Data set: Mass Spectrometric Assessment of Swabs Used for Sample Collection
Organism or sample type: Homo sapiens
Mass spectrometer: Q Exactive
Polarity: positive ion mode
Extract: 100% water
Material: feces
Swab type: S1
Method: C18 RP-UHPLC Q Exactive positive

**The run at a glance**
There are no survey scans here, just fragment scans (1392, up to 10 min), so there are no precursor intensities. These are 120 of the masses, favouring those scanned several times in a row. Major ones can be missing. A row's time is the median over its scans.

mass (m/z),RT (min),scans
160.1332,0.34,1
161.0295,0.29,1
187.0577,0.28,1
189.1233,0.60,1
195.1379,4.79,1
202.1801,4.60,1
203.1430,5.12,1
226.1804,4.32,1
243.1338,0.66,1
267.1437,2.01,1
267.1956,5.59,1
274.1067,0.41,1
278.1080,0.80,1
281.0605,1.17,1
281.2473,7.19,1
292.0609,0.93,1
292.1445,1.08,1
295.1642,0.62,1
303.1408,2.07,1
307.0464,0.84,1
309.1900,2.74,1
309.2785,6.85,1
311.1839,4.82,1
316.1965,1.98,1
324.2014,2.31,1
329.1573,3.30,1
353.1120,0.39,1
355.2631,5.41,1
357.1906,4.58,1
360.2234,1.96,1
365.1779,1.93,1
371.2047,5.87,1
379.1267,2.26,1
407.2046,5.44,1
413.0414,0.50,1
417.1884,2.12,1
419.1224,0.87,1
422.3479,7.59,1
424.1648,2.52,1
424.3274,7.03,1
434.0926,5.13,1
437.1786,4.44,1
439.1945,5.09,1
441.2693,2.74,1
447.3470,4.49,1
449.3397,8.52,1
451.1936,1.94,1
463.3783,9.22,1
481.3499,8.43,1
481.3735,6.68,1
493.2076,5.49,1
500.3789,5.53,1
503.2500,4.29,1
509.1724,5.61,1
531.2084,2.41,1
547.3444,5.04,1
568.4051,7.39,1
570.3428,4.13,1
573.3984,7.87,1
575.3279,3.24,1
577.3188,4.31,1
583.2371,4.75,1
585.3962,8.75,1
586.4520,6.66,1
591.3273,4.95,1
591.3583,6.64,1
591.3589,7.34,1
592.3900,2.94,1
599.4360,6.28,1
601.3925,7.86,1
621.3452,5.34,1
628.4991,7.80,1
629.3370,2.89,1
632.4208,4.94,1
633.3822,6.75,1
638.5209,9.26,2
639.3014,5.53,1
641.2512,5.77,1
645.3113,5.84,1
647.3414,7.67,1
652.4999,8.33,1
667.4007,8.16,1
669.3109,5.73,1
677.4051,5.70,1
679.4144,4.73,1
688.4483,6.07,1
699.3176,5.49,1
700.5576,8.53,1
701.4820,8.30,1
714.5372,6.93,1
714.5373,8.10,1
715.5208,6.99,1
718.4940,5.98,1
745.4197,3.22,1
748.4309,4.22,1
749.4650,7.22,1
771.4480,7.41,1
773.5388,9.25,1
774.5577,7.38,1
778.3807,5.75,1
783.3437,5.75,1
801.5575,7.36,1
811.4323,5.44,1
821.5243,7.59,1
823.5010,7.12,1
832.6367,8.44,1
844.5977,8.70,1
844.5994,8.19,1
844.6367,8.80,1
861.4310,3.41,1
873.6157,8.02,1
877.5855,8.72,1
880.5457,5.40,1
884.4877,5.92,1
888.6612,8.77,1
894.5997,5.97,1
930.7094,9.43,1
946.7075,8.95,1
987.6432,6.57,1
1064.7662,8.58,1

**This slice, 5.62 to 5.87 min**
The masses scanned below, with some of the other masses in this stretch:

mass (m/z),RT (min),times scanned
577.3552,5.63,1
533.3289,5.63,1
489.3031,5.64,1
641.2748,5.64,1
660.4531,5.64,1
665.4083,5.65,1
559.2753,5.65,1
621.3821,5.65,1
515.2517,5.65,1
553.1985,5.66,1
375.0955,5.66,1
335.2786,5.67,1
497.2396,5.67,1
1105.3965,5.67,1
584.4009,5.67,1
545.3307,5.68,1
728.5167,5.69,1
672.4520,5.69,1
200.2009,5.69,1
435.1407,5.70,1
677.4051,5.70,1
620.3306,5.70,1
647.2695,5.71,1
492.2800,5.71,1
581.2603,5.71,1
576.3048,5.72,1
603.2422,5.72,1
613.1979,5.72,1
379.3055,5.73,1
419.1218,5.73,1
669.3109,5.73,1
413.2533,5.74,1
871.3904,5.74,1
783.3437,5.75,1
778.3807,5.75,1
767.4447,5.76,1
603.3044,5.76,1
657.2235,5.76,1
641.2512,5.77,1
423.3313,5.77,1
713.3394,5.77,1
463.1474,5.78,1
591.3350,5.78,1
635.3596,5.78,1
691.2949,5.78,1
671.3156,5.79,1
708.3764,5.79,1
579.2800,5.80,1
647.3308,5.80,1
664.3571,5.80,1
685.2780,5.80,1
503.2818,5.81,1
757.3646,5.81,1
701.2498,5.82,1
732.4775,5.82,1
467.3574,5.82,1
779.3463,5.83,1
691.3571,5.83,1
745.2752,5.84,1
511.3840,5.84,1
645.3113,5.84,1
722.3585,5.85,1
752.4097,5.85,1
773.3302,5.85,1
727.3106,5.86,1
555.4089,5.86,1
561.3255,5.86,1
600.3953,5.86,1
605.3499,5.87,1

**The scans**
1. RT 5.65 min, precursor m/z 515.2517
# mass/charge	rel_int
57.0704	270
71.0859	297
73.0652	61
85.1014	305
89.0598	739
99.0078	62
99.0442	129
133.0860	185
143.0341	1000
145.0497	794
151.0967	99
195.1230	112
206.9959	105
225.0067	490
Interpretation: Composition C22H43O11S+; not identified further. (p = 0.98). Likely class: Fatty Acyls.
Peak assignments:
  m/z 225.0067 C6H9O7S+
  m/z 206.9959 C6H7O6S+
  m/z 195.1230 C8H19O5+
  m/z 151.0967 C6H15O4+
  m/z 145.0497 C6H9O4+
  m/z 143.0341 C6H7O4+
  m/z 99.0442 C5H7O2+
  m/z 99.0078 C4H3O3+
  m/z 89.0598 C4H9O2+
  m/z 85.1014 C6H13+
  m/z 73.0652 C4H9O+
  m/z 71.0859 C5H11+
  m/z 57.0704 C4H9+

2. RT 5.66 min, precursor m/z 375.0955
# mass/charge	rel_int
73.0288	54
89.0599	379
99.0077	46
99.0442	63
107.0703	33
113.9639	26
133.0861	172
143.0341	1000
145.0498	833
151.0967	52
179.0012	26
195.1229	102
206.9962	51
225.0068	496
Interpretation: C12H23O11S+; most likely C12H22O11S as [M+H]+. No structure assigned. (p = 0.91).
Candidates for C12H22O11S [M+H]+, with the chance of each:
  O=C(O)CC(C(=O)OCCOCCOCCOCCO)S(=O)(=O)O (in silico), p=12%
  O=C(CC(C(=O)O)S(=O)(=O)O)OCCOCCOCCOCCO (in silico), p=3%
  other, p=85%
Peak assignments:
  m/z 225.0068 C6H9O7S+
  m/z 195.1229 C8H19O5+
  m/z 151.0967 C6H15O4+
  m/z 145.0498 C6H9O4+
  m/z 143.0341 C6H7O4+
  m/z 99.0442 C5H7O2+
  m/z 99.0077 C4H3O3+
  m/z 89.0599 C4H9O2+
  m/z 73.0288 C3H5O2+

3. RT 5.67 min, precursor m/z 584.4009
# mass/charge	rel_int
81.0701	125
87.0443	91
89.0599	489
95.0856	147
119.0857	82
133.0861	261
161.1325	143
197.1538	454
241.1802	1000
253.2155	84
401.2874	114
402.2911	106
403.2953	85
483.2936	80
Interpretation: C28H58NO11+; most likely C28H54O11 as [M+NH4]+. No structure assigned. (p = 0.92).
Peak assignments:
  m/z 241.1802 C14H25O3+
  m/z 197.1538 C12H21O2+
  m/z 161.1325 C12H17+
  m/z 119.0857 C9H11+
  m/z 95.0856 C7H11+
  m/z 89.0599 C4H9O2+
  m/z 87.0443 C4H7O2+
  m/z 81.0701 C6H9+

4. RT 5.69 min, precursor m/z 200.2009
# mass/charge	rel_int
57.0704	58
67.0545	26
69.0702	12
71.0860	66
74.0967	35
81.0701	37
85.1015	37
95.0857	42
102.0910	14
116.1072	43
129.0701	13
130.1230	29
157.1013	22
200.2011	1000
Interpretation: C12H26NO+; most likely C12H25NO as [M+H]+. No structure assigned. (p = 0.77).
Peak assignments:
  m/z 200.2011 C12H26NO+ precursor
  m/z 130.1230 C7H16NO+ (C5H10 lost)
  m/z 116.1072 C6H14NO+ (C6H12 lost)
  m/z 102.0910 C5H12NO+ (C7H14 lost)
  m/z 95.0857 C7H11+
  m/z 85.1015 C6H13+
  m/z 81.0701 C6H9+
  m/z 74.0967 C4H12N+
  m/z 71.0860 C5H11+
  m/z 69.0702 C5H9+
  m/z 67.0545 C5H7+
  m/z 57.0704 C4H9+

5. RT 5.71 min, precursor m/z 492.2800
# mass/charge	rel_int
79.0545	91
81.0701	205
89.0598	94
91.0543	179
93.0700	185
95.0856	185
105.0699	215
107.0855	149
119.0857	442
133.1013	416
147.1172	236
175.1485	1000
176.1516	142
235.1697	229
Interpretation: C23H42NO10+; most likely C23H38O10 as [M+NH4]+. No structure assigned. (p = 0.96). Likely class: Carboxylic acids and derivatives.
Peak assignments:
  m/z 235.1697 C15H23O2+
  m/z 175.1485 C13H19+
  m/z 147.1172 C11H15+
  m/z 119.0857 C9H11+
  m/z 107.0855 C8H11+
  m/z 105.0699 C8H9+
  m/z 95.0856 C7H11+
  m/z 93.0700 C7H9+
  m/z 91.0543 C7H7+
  m/z 89.0598 C4H9O2+
  m/z 81.0701 C6H9+
  m/z 79.0545 C6H7+

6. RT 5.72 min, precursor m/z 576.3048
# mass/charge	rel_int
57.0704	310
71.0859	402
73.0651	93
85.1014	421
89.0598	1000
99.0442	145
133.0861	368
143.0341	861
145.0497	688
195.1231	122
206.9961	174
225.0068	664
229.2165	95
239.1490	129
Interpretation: C24H50NO12S+; most likely C24H46O12S as [M+NH4]+. No structure assigned. (p = 0.94).
Peak assignments:
  m/z 239.1490 C10H23O6+
  m/z 229.2165 C14H29O2+
  m/z 225.0068 C6H9O7S+
  m/z 206.9961 C6H7O6S+
  m/z 195.1231 C8H19O5+
  m/z 145.0497 C6H9O4+
  m/z 143.0341 C6H7O4+
  m/z 99.0442 C5H7O2+
  m/z 89.0598 C4H9O2+
  m/z 85.1014 C6H13+
  m/z 73.0651 C4H9O+
  m/z 71.0859 C5H11+
  m/z 57.0704 C4H9+

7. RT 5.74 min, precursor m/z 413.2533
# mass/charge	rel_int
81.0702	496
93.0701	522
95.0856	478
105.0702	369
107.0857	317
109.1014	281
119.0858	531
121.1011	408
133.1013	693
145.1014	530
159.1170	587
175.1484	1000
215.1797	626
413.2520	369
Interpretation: C22H37O7+; most likely C22H36O7 as [M+H]+. No structure assigned. (p = 0.88).
Peak assignments:
  m/z 413.2520 C22H37O7+ precursor
  m/z 215.1797 C16H23+
  m/z 175.1484 C13H19+
  m/z 159.1170 C12H15+
  m/z 145.1014 C11H13+
  m/z 121.1011 C9H13+
  m/z 119.0858 C9H11+
  m/z 109.1014 C8H13+
  m/z 107.0857 C8H11+
  m/z 105.0702 C8H9+
  m/z 95.0856 C7H11+
  m/z 93.0701 C7H9+
  m/z 81.0702 C6H9+

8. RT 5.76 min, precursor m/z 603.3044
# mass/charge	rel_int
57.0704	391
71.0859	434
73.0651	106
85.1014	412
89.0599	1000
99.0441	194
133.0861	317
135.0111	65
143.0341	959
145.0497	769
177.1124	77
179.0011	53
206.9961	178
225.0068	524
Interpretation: Tentative composition C26H51O13S+. (p = 0.82).
Peak assignments:
  m/z 225.0068 C6H9O7S+
  m/z 206.9961 C6H7O6S+
  m/z 179.0011 C5H7O5S+
  m/z 145.0497 C6H9O4+
  m/z 143.0341 C6H7O4+
  m/z 135.0111 C4H7O3S+
  m/z 99.0441 C5H7O2+
  m/z 89.0599 C4H9O2+
  m/z 85.1014 C6H13+
  m/z 73.0651 C4H9O+
  m/z 71.0859 C5H11+
  m/z 57.0704 C4H9+

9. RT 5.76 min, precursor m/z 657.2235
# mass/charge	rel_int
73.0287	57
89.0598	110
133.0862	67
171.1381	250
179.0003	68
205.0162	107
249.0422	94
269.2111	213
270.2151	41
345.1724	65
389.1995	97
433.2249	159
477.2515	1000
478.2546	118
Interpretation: Low-mass fragments fit 171.1381 C10H19O2+, 89.0598 C4H9O2+, 73.0287 C3H5O2+. No formula scored well. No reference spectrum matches.

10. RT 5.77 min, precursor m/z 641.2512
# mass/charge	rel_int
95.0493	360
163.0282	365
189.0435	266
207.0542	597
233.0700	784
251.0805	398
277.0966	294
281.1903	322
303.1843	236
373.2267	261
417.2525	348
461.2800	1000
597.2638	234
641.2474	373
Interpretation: Neutral losses: CO2 to 597.2638. Low-mass fragments fit 95.0493 C6H7O+. No formula scored well. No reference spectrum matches.

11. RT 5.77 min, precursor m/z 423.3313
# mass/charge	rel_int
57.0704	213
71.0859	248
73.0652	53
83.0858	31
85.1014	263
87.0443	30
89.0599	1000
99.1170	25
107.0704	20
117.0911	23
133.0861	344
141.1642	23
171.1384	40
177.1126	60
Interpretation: Tentatively CCCCCCCCCCOCCOCCOCCOCCOCCOCCO or a related isomer (C22H46O7, [M+H]+). (p = 0.60). Likely class: Organooxygen compounds.
Peak assignments:
  m/z 89.0599 C4H9O2+
  m/z 85.1014 C6H13+
  m/z 73.0652 C4H9O+
  m/z 71.0859 C5H11+
  m/z 57.0704 C4H9+

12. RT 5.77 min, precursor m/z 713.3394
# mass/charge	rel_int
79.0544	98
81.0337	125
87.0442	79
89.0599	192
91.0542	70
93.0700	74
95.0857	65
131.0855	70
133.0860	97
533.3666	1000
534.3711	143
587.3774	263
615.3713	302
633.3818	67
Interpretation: Low-mass fragments fit 131.0855 C10H11+, 95.0857 C7H11+, 93.0700 C7H9+, 91.0542 C7H7+, 89.0599 C4H9O2+, 87.0442 C4H7O2+, 81.0337 C5H5O+, 79.0544 C6H7+. Possible markers: 89.0599 (polyethylene glycol unit). Tentative formulas, best first: C36H57O10S2+ 0.43. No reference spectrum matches.

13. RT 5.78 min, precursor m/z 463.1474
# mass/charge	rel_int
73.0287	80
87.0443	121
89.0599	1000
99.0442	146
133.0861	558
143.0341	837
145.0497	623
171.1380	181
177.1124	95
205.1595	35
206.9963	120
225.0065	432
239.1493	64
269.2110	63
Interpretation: Tentatively O=C(O)CC(C(=O)OCCOCCOCCOCCOCCOCCO)S(=O)(=O)O or a related isomer (C16H30O13S, [M+H]+). (p = 0.52).
Candidates for C16H30O13S [M+H]+, with the chance of each:
  O=C(O)CC(C(=O)OCCOCCOCCOCCOCCOCCO)S(=O)(=O)O, p=46%
  O=C(CC(C(=O)O)S(=O)(=O)O)OCCOCCOCCOCCOCCOCCO (in silico), p=3%
  other, p=51%
Peak assignments:
  m/z 239.1493 C10H23O6+
  m/z 225.0065 C6H9O7S+
  m/z 206.9963 C6H7O6S+
  m/z 171.1380 C10H19O2+
  m/z 145.0497 C6H9O4+
  m/z 143.0341 C6H7O4+
  m/z 99.0442 C5H7O2+
  m/z 89.0599 C4H9O2+
  m/z 87.0443 C4H7O2+
  m/z 73.0287 C3H5O2+

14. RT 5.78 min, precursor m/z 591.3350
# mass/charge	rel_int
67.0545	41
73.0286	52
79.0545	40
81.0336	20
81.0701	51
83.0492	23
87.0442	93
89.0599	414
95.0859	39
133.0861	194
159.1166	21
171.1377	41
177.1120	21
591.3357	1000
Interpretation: C27H52NaO12+; most likely C27H52O12 as [M+Na]+. No structure assigned. (p = 0.92). Likely class: Carboxylic acids and derivatives. This ion alone may not settle the call.
Peak assignments:
  m/z 591.3357 C27H52NaO12+ precursor
  m/z 171.1377 C10H19O2+
  m/z 159.1166 C12H15+
  m/z 95.0859 C7H11+
  m/z 89.0599 C4H9O2+
  m/z 87.0442 C4H7O2+
  m/z 83.0492 C5H7O+
  m/z 81.0701 C6H9+
  m/z 81.0336 C5H5O+
  m/z 79.0545 C6H7+
  m/z 73.0286 C3H5O2+
  m/z 67.0545 C5H7+

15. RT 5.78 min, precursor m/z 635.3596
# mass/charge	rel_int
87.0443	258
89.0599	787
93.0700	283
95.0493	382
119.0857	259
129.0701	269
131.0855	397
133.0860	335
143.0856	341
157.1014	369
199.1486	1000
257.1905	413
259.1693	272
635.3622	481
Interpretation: C29H56NaO13+; most likely C29H56O13 as [M+Na]+. No structure assigned. This ion alone may not settle the call. (p = 0.84).
Peak assignments:
  m/z 635.3622 C29H56NaO13+ precursor
  m/z 259.1693 C17H23O2+
  m/z 257.1905 C18H25O+
  m/z 199.1486 C15H19+
  m/z 157.1014 C12H13+
  m/z 143.0856 C11H11+
  m/z 131.0855 C10H11+
  m/z 129.0701 C10H9+
  m/z 119.0857 C9H11+
  m/z 95.0493 C6H7O+
  m/z 93.0700 C7H9+
  m/z 89.0599 C4H9O2+
  m/z 87.0443 C4H7O2+

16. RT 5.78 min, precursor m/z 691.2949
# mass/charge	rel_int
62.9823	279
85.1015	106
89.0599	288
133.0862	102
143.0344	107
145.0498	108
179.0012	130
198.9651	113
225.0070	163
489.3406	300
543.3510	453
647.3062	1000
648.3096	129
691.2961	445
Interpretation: Neutral losses: CO2 to 647.3062. Low-mass fragments fit 145.0498 C6H9O4+, 143.0344 C6H7O4+, 89.0599 C4H9O2+, 85.1015 C6H13+. Possible markers: 89.0599 (polyethylene glycol unit). No formula scored well. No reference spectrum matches.

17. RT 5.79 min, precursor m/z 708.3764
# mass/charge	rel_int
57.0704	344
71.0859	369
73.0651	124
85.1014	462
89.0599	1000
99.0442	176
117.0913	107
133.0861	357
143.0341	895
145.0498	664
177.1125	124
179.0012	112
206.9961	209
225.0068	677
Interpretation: Low-mass fragments fit 145.0498 C6H9O4+, 143.0341 C6H7O4+, 117.0913 C6H13O2+, 99.0442 C5H7O2+, 89.0599 C4H9O2+, 85.1014 C6H13+, 73.0651 C4H9O+, 71.0859 C5H11+, 57.0704 C4H9+. Possible markers: 89.0599 (polyethylene glycol unit). No formula scored well. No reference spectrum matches.

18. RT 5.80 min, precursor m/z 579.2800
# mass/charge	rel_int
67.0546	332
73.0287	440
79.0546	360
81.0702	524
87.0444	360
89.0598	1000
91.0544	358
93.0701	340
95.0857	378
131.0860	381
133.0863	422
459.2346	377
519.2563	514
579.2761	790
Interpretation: Tentative composition C28H44NaO11+. (p = 0.59).
Peak assignments:
  m/z 579.2761 C28H44NaO11+ precursor
  m/z 519.2563 C26H40NaO9+ (C2H4O2 lost)
  m/z 459.2346 C24H36NaO7+
  m/z 131.0860 C10H11+
  m/z 95.0857 C7H11+
  m/z 93.0701 C7H9+
  m/z 91.0544 C7H7+
  m/z 89.0598 C4H9O2+
  m/z 87.0444 C4H7O2+
  m/z 81.0702 C6H9+
  m/z 79.0546 C6H7+
  m/z 73.0287 C3H5O2+
  m/z 67.0546 C5H7+

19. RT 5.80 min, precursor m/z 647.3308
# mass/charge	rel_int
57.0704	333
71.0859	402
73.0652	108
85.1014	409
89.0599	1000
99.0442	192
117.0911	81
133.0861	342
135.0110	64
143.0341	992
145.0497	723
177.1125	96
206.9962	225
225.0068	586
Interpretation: Tentative composition C28H55O14S+. (p = 0.88).
Peak assignments:
  m/z 225.0068 C6H9O7S+
  m/z 206.9962 C6H7O6S+
  m/z 145.0497 C6H9O4+
  m/z 143.0341 C6H7O4+
  m/z 135.0110 C4H7O3S+
  m/z 117.0911 C6H13O2+
  m/z 99.0442 C5H7O2+
  m/z 89.0599 C4H9O2+
  m/z 85.1014 C6H13+
  m/z 73.0652 C4H9O+
  m/z 71.0859 C5H11+
  m/z 57.0704 C4H9+

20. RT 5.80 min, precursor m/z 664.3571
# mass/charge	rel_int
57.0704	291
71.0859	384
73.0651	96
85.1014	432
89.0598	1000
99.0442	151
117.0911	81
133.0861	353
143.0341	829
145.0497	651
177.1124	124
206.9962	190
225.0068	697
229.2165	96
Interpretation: C28H58NO14S+; most likely C28H54O14S as [M+NH4]+. No structure assigned. (p = 0.93). Likely class: Fatty Acyls.
Candidates for C28H54O14S [M+NH4]+, with the chance of each:
  CCCCCCCCCCOCCOCCOCCOCCOCCOCCOCCOC(=O)CC(C(=O)O)S(=O)(=O)O (in silico), p=5%
  CCCCCCCCCCOCCOCCOCCOCCOCCOCCOCCOC(=O)C(CC(=O)O)S(=O)(=O)O (in silico), p=5%
  other, p=90%
Peak assignments:
  m/z 229.2165 C14H29O2+
  m/z 225.0068 C6H9O7S+
  m/z 206.9962 C6H7O6S+
  m/z 145.0497 C6H9O4+
  m/z 143.0341 C6H7O4+
  m/z 117.0911 C6H13O2+
  m/z 99.0442 C5H7O2+
  m/z 89.0598 C4H9O2+
  m/z 85.1014 C6H13+
  m/z 73.0651 C4H9O+
  m/z 71.0859 C5H11+
  m/z 57.0704 C4H9+

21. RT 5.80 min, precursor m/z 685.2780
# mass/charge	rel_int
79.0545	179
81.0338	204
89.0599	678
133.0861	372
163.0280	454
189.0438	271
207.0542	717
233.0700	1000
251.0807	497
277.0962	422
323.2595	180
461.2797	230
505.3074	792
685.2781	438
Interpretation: Low-mass fragments fit 89.0599 C4H9O2+, 81.0338 C5H5O+, 79.0545 C6H7+. Possible markers: 89.0599 (polyethylene glycol unit). No formula scored well. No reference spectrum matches.

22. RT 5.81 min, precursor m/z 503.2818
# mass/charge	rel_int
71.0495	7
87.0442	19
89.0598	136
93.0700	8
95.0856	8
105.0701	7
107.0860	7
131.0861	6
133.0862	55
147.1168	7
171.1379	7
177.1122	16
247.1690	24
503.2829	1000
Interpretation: C23H44NaO10+; most likely C23H44O10 as [M+Na]+. No structure assigned. This ion alone may not settle the call. (p = 0.81).
Peak assignments:
  m/z 503.2829 C23H44NaO10+ precursor
  m/z 247.1690 C16H23O2+
  m/z 171.1379 C10H19O2+
  m/z 147.1168 C11H15+
  m/z 131.0861 C10H11+
  m/z 107.0860 C8H11+
  m/z 105.0701 C8H9+
  m/z 95.0856 C7H11+
  m/z 93.0700 C7H9+
  m/z 89.0598 C4H9O2+
  m/z 87.0442 C4H7O2+
  m/z 71.0495 C4H7O+

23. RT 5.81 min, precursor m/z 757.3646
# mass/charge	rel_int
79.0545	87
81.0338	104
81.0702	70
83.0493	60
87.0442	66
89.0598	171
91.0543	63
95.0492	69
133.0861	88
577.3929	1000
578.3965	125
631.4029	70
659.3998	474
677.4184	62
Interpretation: Low-mass fragments fit 95.0492 C6H7O+, 91.0543 C7H7+, 89.0598 C4H9O2+, 87.0442 C4H7O2+, 83.0493 C5H7O+, 81.0702 C6H9+, 81.0338 C5H5O+, 79.0545 C6H7+. Possible markers: 89.0598 (polyethylene glycol unit). No formula scored well. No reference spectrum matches.

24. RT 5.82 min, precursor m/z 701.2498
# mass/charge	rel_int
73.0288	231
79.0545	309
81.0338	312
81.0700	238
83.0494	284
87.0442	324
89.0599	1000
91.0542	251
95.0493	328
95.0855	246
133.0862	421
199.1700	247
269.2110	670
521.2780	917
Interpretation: Low-mass fragments fit 95.0855 C7H11+, 95.0493 C6H7O+, 91.0542 C7H7+, 89.0599 C4H9O2+, 87.0442 C4H7O2+, 83.0494 C5H7O+, 81.0700 C6H9+, 81.0338 C5H5O+, 79.0545 C6H7+, 73.0288 C3H5O2+. Possible markers: 91.0542 (benzyl or tropylium), 89.0599 (polyethylene glycol unit). Tentative formulas, best first: C36H42N2NaO9S+ 0.13. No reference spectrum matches.

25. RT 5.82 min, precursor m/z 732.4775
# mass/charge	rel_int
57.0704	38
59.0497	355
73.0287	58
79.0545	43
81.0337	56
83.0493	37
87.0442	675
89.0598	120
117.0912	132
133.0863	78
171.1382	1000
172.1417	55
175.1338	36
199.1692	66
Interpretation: Low-mass fragments fit 171.1382 C10H19O2+, 117.0912 C6H13O2+, 89.0598 C4H9O2+, 87.0442 C4H7O2+, 81.0337 C5H5O+, 73.0287 C3H5O2+, 59.0497 C3H7O+. No formula scored well. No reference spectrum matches.

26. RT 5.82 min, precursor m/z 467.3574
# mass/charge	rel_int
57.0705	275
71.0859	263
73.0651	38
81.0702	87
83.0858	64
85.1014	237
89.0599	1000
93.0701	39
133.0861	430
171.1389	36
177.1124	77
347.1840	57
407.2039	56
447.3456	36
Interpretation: Tentatively CCCCCCCCCCOCCOCCOCCOCCOCCOCCOCCO or a related isomer (C24H50O8, [M+H]+). (p = 0.51). Likely class: Organooxygen compounds.
Candidates for C24H50O8 [M+H]+, with the chance of each:
  CCCCCCCCCCOCCOCCOCCOCCOCCOCCOCCO, p=34%
  other, p=66%
Peak assignments:
  m/z 89.0599 C4H9O2+
  m/z 85.1014 C6H13+
  m/z 83.0858 C6H11+
  m/z 81.0702 C6H9+
  m/z 71.0859 C5H11+
  m/z 57.0705 C4H9+

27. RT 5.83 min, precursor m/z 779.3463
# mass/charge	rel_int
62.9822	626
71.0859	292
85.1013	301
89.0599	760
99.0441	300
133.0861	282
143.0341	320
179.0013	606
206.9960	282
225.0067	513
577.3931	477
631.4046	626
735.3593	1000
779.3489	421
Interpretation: Neutral losses: CO2 to 735.3593. Low-mass fragments fit 143.0341 C6H7O4+, 99.0441 C5H7O2+, 89.0599 C4H9O2+, 85.1013 C6H13+, 71.0859 C5H11+. Possible markers: 89.0599 (polyethylene glycol unit). No formula scored well. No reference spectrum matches.

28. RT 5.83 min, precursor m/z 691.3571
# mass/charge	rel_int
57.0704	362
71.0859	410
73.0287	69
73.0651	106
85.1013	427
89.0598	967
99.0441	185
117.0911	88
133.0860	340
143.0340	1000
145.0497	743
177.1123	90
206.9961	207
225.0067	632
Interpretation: Low-mass fragments fit 145.0497 C6H9O4+, 143.0340 C6H7O4+, 117.0911 C6H13O2+, 99.0441 C5H7O2+, 89.0598 C4H9O2+, 85.1013 C6H13+, 73.0651 C4H9O+, 73.0287 C3H5O2+, 71.0859 C5H11+, 57.0704 C4H9+. Possible markers: 89.0598 (polyethylene glycol unit). No formula scored well. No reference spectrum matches.

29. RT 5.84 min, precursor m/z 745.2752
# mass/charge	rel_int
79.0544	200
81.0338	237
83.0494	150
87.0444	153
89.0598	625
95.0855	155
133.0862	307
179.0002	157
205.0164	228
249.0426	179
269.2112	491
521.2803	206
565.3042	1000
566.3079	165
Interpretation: Low-mass fragments fit 95.0855 C7H11+, 89.0598 C4H9O2+, 87.0444 C4H7O2+, 83.0494 C5H7O+, 81.0338 C5H5O+, 79.0544 C6H7+. Possible markers: 89.0598 (polyethylene glycol unit). No formula scored well. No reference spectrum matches.

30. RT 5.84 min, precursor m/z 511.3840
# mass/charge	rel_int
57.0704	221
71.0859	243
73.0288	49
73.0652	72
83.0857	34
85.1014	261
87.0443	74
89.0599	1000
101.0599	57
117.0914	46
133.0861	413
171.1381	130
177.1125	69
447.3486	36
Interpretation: Tentatively CCCCCCCCCCOCCOCCOCCOCCOCCOCCOCCOCCO or a related isomer (C26H54O9, [M+H]+). (p = 0.62). Likely class: Organooxygen compounds.
Peak assignments:
  m/z 171.1381 C10H19O2+
  m/z 117.0914 C6H13O2+
  m/z 101.0599 C5H9O2+
  m/z 89.0599 C4H9O2+
  m/z 87.0443 C4H7O2+
  m/z 85.1014 C6H13+
  m/z 73.0652 C4H9O+
  m/z 73.0288 C3H5O2+
  m/z 71.0859 C5H11+
  m/z 57.0704 C4H9+

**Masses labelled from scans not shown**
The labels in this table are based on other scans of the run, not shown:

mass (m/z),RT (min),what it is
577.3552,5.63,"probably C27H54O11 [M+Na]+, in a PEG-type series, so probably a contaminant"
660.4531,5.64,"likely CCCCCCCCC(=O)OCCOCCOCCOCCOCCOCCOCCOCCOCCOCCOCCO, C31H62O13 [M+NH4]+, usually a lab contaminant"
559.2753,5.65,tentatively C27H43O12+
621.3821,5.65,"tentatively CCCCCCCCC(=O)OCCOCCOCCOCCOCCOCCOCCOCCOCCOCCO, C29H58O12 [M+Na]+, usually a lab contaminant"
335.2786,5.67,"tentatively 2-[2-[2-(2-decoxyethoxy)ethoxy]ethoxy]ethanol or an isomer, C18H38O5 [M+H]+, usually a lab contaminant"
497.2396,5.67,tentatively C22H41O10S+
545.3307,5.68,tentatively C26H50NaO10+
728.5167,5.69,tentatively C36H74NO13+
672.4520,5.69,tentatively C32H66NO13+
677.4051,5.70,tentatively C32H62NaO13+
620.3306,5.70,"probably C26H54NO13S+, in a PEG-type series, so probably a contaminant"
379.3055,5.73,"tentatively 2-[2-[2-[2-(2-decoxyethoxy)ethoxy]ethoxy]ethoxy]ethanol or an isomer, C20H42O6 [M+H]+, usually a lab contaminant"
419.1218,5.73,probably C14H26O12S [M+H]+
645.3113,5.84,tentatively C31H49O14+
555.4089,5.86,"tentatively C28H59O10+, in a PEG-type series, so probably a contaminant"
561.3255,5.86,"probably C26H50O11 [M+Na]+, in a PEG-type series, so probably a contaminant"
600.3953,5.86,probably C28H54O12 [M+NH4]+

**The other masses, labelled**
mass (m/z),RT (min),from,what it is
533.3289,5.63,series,"likely a PEG-type polymer or detergent, in a series with steps of C2H4O"
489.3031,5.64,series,"likely a PEG-type polymer or detergent, in a series with steps of C2H4O"
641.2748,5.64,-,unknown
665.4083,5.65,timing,"probably [M+Na]+ of the molecule that gives 660.4531 (C31H62O13), usually a lab contaminant"
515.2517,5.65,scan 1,C22H43O11S+
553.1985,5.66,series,"likely a PEG-type polymer or detergent, in a series with steps of C2H4O"
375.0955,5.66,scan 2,probably C12H22O11S [M+H]+
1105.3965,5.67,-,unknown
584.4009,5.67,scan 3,probably C28H54O11 [M+NH4]+
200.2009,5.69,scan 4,probably C12H25NO [M+H]+
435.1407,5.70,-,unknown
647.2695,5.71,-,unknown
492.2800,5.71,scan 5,probably C23H38O10 [M+NH4]+
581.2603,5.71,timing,"probably [M+Na]+ of the molecule that gives 576.3048 (C24H46O12S), in a PEG-type series, so probably a contaminant"
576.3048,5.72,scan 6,"probably C24H46O12S [M+NH4]+, in a PEG-type series, so probably a contaminant"
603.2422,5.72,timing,"probably [M+2Na-H]+ of the molecule that gives 576.3048 (C24H46O12S), in a PEG-type series, so probably a contaminant"
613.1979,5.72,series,"likely a PEG-type polymer or detergent, in a series with steps of C2H4O"
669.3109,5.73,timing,"probably [M+Na]+ of the molecule that gives 664.3571 (C28H54O14S), in a PEG-type series, so probably a contaminant"
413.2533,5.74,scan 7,probably C22H36O7 [M+H]+
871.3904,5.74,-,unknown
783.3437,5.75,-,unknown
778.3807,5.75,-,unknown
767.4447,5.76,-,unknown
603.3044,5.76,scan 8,tentatively C26H51O13S+
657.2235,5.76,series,"likely a PEG-type polymer or detergent, in a series with steps of C2H4O"
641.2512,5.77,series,"likely a PEG-type polymer or detergent, in a series with steps of C2H4O"
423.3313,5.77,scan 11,"tentatively CCCCCCCCCCOCCOCCOCCOCCOCCOCCO or an isomer, C22H46O7 [M+H]+, usually a lab contaminant"
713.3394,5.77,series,"likely a PEG-type polymer or detergent, in a series with steps of C2H4O"
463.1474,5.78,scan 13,"tentatively O=C(O)CC(C(=O)OCCOCCOCCOCCOCCOCCO)S(=O)(=O)O or an isomer, C16H30O13S [M+H]+, usually a lab contaminant"
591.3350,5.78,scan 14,probably C27H52O12 [M+Na]+
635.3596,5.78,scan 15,probably C29H56O13 [M+Na]+
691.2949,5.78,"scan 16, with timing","probably [M+2Na-H]+ of the molecule that gives 664.3571 (C28H54O14S), in a PEG-type series, so probably a contaminant"
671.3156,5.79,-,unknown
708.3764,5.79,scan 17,unknown
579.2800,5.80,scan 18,tentatively C28H44NaO11+
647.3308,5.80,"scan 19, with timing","probably [M+H]+ of the molecule that gives 664.3571 (C28H54O14S), in a PEG-type series, so probably a contaminant"
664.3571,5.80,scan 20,"probably C28H54O14S [M+NH4]+, in a PEG-type series, so probably a contaminant"
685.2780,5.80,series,"likely a PEG-type polymer or detergent, in a series with steps of C2H4O"
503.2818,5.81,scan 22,probably C23H44O10 [M+Na]+
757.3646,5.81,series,"likely a PEG-type polymer or detergent, in a series with steps of C2H4O"
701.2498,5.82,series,"likely a PEG-type polymer or detergent, in a series with steps of C2H4O"
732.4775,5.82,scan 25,unknown
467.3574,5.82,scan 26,"tentatively CCCCCCCCCCOCCOCCOCCOCCOCCOCCOCCO or an isomer, C24H50O8 [M+H]+, usually a lab contaminant"
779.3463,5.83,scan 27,unknown
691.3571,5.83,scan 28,unknown
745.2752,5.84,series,"likely a PEG-type polymer or detergent, in a series with steps of C2H4O"
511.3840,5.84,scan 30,"tentatively CCCCCCCCCCOCCOCCOCCOCCOCCOCCOCCOCCO or an isomer, C26H54O9 [M+H]+, usually a lab contaminant"
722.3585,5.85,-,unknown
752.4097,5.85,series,"likely a PEG-type polymer or detergent, in a series with steps of C2H4O"
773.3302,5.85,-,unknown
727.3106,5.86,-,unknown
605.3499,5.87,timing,probably [M+Na]+ of the molecule that gives 600.3953 (C28H54O12)

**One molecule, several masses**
- At 5.64 min, 2 masses probably come from one molecule, likely CCCCCCCCC(=O)OCCOCCOCCOCCOCCOCCOCCOCCOCCOCCOCCO (C31H62O13), usually a lab contaminant: 660.4531 [M+NH4]+ and 665.4083 [M+Na]+.
- At 5.72 min, 3 masses probably come from one molecule, C24H46O12S, in a PEG-type series, so probably a contaminant: 576.3048 [M+NH4]+, 581.2603 [M+Na]+ and 603.2422 [M+2Na-H]+.
- At 5.80 min, 4 masses probably come from one molecule, C28H54O14S, in a PEG-type series, so probably a contaminant: 664.3571 [M+NH4]+, 647.3308 [M+H]+, 669.3109 [M+Na]+ and 691.2949 [M+2Na-H]+.
- At 5.86 min, 2 masses probably come from one molecule, C28H54O12: 600.3953 [M+NH4]+ and 605.3499 [M+Na]+.